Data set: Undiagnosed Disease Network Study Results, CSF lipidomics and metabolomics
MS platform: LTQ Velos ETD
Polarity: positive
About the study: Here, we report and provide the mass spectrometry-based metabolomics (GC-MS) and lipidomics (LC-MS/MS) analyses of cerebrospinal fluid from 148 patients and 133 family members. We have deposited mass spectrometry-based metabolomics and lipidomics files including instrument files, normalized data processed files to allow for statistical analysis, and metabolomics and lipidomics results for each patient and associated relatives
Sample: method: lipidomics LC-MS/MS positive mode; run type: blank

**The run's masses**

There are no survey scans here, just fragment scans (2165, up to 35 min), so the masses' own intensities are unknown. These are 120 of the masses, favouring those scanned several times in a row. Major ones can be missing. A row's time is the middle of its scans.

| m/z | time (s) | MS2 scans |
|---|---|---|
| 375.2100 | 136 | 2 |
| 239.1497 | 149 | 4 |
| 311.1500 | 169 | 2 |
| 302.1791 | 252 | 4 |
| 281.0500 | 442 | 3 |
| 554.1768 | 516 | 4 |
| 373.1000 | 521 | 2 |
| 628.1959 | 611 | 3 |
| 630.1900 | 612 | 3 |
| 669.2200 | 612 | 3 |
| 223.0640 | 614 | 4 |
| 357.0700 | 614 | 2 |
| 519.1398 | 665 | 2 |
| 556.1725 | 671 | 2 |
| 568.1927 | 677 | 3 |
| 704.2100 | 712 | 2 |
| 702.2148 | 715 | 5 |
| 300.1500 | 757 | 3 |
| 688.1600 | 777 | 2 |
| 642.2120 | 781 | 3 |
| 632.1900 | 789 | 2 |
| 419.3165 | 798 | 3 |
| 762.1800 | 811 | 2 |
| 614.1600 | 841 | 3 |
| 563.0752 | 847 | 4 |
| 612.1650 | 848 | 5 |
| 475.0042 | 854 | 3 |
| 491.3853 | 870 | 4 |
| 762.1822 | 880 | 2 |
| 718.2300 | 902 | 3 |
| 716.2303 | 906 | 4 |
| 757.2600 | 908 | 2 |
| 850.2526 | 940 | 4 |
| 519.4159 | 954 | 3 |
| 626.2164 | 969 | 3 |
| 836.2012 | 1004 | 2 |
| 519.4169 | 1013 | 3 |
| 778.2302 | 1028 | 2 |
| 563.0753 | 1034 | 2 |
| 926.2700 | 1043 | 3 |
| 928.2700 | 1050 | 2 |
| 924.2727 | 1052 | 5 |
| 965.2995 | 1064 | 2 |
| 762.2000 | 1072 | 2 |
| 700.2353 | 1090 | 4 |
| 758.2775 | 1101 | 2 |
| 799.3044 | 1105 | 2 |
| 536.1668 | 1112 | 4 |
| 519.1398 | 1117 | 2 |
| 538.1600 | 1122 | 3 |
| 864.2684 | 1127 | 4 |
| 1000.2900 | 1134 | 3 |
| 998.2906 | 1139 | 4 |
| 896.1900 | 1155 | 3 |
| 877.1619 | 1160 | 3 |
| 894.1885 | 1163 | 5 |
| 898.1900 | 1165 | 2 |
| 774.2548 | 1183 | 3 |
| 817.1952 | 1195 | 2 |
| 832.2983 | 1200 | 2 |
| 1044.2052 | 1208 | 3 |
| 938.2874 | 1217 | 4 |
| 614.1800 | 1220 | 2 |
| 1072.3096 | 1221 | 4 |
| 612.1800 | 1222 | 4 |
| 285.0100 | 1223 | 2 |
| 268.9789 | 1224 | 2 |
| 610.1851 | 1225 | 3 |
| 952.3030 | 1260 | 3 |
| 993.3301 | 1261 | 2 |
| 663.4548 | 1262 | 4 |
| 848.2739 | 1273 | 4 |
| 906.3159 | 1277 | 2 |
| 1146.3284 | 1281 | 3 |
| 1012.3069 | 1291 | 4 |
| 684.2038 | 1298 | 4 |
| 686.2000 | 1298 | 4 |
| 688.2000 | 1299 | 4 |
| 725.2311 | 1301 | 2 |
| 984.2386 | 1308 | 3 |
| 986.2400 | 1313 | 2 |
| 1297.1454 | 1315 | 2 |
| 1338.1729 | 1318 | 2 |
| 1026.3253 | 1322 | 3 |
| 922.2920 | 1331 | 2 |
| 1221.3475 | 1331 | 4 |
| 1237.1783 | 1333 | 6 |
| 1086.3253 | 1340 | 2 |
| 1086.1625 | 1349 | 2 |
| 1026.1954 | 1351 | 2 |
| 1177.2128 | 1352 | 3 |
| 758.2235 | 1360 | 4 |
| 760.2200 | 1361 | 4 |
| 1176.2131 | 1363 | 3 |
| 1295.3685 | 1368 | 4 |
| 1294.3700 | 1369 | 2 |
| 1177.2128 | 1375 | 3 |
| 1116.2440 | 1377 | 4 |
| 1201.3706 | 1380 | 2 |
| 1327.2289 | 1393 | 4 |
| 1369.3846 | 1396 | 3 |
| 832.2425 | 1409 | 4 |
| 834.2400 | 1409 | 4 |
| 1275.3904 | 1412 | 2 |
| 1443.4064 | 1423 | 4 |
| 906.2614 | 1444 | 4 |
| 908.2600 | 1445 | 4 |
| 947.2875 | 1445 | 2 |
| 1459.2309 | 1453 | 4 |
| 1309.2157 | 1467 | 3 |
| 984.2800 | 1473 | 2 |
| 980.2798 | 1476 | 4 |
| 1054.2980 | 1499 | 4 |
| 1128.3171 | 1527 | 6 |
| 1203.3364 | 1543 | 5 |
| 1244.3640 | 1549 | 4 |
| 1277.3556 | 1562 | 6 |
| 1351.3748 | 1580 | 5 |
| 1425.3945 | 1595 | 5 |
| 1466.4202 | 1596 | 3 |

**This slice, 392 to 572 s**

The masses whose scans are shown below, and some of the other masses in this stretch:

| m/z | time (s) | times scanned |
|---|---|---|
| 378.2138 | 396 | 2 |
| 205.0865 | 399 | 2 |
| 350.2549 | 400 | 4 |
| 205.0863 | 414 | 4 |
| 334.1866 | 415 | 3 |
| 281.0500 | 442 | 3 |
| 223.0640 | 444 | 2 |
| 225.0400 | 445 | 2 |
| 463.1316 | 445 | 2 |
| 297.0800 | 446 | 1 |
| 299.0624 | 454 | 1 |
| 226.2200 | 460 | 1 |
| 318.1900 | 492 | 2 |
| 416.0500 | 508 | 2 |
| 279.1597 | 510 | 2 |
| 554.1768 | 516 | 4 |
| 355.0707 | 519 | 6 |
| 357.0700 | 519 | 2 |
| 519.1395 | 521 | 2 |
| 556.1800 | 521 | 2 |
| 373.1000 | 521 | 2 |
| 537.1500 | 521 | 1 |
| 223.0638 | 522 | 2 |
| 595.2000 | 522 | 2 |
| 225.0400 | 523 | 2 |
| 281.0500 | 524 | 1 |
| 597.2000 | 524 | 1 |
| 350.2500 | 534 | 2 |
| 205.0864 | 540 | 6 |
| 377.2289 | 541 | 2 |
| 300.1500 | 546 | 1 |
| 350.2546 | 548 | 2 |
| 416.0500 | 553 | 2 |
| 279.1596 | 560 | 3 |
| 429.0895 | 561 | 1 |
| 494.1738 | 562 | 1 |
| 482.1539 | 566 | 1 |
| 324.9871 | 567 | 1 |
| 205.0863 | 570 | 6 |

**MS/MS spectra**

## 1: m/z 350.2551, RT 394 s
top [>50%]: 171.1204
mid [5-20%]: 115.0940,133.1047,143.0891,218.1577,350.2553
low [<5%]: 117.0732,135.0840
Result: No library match. Candidate ion formulas, none certain: C18H40NOS2+ 0.13.

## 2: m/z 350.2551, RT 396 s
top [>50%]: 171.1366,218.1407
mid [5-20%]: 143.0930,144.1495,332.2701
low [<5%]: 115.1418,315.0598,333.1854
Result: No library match. Candidate ion formulas, none certain: C17H36NO6+ 0.25; C18H32N5O2+ 0.21. Low-mass fragments fit 144.1495 C7H18N3+.

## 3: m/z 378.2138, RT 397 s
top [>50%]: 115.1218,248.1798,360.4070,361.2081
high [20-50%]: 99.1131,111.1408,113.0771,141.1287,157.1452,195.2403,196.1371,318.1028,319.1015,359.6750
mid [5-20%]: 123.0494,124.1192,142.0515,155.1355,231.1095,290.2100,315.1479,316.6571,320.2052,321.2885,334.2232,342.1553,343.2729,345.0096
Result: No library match. Formula: undetermined. Mass differences fit CO2 to 334.2232. Low-mass fragments fit 141.1287 C9H17O+, 115.1218 C6H15N2+.

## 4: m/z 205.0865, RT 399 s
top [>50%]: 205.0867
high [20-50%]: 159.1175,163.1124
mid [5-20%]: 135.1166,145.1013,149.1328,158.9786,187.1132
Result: Ion formula probably C12H13O3+. This scan alone may not settle the call.

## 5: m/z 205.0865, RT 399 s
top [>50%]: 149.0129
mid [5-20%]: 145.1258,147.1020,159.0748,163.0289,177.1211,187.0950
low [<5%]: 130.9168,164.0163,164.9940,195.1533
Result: Ion formula probably C12H13O3+. This scan alone may not settle the call. Much of the strong signal is not assigned to this ion.

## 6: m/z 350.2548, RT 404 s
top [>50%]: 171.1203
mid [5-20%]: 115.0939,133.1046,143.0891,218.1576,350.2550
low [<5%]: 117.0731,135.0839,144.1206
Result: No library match. Candidate ion formulas, none certain: C18H40NOS2+ 0.10.

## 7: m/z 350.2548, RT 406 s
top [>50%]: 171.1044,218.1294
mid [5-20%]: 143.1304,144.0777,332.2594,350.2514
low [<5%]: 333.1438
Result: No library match. Candidate ion formulas, none certain: C17H36NO6+ 0.28.

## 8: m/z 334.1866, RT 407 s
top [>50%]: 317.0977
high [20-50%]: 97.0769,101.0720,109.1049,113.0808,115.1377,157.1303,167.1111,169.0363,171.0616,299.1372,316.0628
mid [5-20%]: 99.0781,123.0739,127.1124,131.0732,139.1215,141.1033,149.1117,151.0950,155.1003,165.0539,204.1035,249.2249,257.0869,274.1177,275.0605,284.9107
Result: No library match. Formula: undetermined. Low-mass fragments fit 113.0808 C4H9N4+, 101.0720 C4H9N2O+, 97.0769 C5H9N2+.

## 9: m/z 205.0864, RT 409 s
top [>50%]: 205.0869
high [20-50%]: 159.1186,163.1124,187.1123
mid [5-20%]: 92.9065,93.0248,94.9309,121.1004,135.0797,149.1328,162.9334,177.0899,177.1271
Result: Ion formula C12H13O3+; adduct and structure open. This scan alone may not settle the call.

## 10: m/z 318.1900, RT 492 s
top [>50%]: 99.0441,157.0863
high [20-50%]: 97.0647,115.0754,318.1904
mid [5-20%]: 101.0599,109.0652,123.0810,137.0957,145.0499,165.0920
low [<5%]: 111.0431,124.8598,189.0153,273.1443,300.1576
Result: C15H28NO6+; most likely C15H24O6 as [M+NH4]+. No structure assigned.
Fragment ions: m/z 97.0647 C6H9O+; m/z 99.0441 C5H7O2+; m/z 101.0599 C5H9O2+; m/z 109.0652 C7H9O+; m/z 111.0431 C6H7O2+; m/z 115.0754 C6H11O2+; m/z 123.0810 C8H11O+ (loss of C7H17NO5); m/z 137.0957 C9H13O+ (loss of C6H15NO5); m/z 145.0499 C6H9O4+ (loss of C9H19NO2); m/z 157.0863 C8H13O3+ (loss of C7H15NO3); m/z 165.0920 C10H13O2+; m/z 318.1904 precursor

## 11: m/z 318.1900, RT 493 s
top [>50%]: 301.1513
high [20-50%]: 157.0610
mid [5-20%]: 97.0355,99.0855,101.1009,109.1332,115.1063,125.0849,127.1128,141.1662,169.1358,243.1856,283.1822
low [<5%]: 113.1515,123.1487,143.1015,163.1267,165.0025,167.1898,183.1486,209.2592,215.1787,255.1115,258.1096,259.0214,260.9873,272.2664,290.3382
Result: Ion formula C15H28NO6+; adduct and structure open. This scan alone may not settle the call.

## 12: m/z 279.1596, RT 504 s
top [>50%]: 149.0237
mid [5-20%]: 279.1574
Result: C16H23O4+; most likely C16H22O4 as [M+H]+. No structure assigned. Likely class: Benzene and substituted derivatives.
Ranked candidates for C16H22O4 [M+H]+: Diisobutyl phthalate, CC(C)COC(=O)c1ccccc1C(=O)OCC(C)C 18%; Octyl hydrogen phthalate, CCCCCCCCOC(=O)c1ccccc1C(=O)O 6%; Dibutyl phthalate, CCCCOC(=O)c1ccccc1C(=O)OCCCC 6%; none of these 70%
Fragment ions: m/z 149.0237 C8H5O3+ (loss of C8H18O); m/z 279.1574 precursor

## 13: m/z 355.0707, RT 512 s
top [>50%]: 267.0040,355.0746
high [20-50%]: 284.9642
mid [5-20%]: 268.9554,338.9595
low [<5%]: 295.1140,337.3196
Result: Likely siloxane background ion. This scan alone may not settle the call.

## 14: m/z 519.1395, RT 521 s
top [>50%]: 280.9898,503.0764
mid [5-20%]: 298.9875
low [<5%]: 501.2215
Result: Likely siloxane background ion. This scan alone may not settle the call.

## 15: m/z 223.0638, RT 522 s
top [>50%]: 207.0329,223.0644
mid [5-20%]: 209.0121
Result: Likely siloxane background ion.

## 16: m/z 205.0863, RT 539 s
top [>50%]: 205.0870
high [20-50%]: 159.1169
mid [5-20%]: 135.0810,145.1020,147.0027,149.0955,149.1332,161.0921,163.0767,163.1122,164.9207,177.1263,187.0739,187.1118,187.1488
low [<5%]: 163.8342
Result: Ion formula probably C12H13O3+. This scan alone may not settle the call.

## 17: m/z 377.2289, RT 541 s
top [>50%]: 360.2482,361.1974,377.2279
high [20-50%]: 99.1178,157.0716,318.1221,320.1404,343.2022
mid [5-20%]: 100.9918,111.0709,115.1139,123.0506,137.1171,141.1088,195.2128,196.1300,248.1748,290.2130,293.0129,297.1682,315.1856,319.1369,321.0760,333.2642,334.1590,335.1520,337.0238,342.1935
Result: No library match. Formula: undetermined. Mass differences fit H2O + NH3 to 342.1935. Low-mass fragments fit 99.1178 C7H15+.

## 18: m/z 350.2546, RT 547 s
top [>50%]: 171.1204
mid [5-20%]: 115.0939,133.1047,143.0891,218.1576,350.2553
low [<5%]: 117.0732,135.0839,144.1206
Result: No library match. Candidate ion formulas, none certain: C21H36NOS+ 0.17.

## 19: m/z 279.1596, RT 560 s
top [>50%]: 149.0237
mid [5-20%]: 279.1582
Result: C16H23O4+; most likely C16H22O4 as [M+H]+. No structure assigned. Likely class: Benzene and substituted derivatives.
Fragment ions: m/z 149.0237 C8H5O3+ (loss of C8H18O); m/z 279.1582 precursor

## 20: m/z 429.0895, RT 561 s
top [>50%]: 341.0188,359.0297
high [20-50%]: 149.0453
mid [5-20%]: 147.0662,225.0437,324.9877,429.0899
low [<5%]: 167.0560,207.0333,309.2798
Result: Likely siloxane background ion.

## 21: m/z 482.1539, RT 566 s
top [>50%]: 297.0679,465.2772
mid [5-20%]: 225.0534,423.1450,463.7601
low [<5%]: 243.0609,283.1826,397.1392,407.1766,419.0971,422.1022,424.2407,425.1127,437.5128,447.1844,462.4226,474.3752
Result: Likely siloxane background ion. This scan alone may not settle the call.

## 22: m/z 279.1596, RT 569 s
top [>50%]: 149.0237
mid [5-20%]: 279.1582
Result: C16H23O4+; most likely C16H22O4 as [M+H]+. No structure assigned. Likely class: Benzene and substituted derivatives.
Ranked candidates for C16H22O4 [M+H]+: Dibutyl phthalate, CCCCOC(=O)c1ccccc1C(=O)OCCCC 29%; Octyl hydrogen phthalate, CCCCCCCCOC(=O)c1ccccc1C(=O)O 6%; Diisobutyl phthalate, CC(C)COC(=O)c1ccccc1C(=O)OCC(C)C 5%; none of these 60%
Fragment ions: m/z 149.0237 C8H5O3+ (loss of C8H18O); m/z 279.1582 precursor

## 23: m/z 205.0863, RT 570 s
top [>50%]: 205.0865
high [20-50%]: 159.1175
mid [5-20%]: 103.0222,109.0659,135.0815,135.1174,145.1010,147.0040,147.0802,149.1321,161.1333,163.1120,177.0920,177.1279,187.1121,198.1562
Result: Ion formula probably C12H13O3+. This scan alone may not settle the call.

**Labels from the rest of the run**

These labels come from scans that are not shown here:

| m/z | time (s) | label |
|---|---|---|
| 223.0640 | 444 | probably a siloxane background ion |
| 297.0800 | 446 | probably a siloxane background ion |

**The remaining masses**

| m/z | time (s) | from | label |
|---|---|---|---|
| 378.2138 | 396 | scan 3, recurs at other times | unknown (perhaps background, or a peak's tail) |
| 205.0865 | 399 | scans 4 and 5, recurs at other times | tentatively C12H13O3+ (perhaps background, or a peak's tail) |
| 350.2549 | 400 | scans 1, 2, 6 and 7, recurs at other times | unknown (perhaps background, or a peak's tail) |
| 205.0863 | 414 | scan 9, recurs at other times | probably C12H13O3+ (perhaps background, or a peak's tail) |
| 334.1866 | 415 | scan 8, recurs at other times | unknown (perhaps background, or a peak's tail) |
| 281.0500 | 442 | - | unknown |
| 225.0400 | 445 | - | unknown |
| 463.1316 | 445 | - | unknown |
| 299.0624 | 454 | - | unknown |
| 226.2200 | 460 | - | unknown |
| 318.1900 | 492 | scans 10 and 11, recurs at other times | probably C15H24O6 [M+NH4]+ (perhaps background, or a peak's tail) |
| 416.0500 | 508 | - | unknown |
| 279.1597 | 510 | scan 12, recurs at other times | probably C16H22O4 [M+H]+ (perhaps background, or a peak's tail) |
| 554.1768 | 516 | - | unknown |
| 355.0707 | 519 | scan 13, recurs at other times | probably a siloxane background ion (perhaps background, or a peak's tail) |
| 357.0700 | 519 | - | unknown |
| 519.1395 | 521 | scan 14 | probably a siloxane background ion |
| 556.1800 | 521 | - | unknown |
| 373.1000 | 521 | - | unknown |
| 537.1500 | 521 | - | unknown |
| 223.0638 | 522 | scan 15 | probably a siloxane background ion |
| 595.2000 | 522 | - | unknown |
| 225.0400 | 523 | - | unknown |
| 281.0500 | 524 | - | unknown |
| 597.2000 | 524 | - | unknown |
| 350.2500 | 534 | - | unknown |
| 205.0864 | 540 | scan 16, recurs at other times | tentatively C12H13O3+ (perhaps background, or a peak's tail) |
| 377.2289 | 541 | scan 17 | unknown |
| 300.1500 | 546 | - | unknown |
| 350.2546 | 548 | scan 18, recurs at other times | unknown (perhaps background, or a peak's tail) |
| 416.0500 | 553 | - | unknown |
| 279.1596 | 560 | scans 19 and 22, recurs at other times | probably C16H22O4 [M+H]+ (perhaps background, or a peak's tail) |
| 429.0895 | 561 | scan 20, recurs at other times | probably a siloxane background ion (perhaps background, or a peak's tail) |
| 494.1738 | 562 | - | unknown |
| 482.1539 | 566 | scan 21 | probably a siloxane background ion |
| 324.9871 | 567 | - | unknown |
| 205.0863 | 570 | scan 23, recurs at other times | tentatively C12H13O3+ (perhaps background, or a peak's tail) |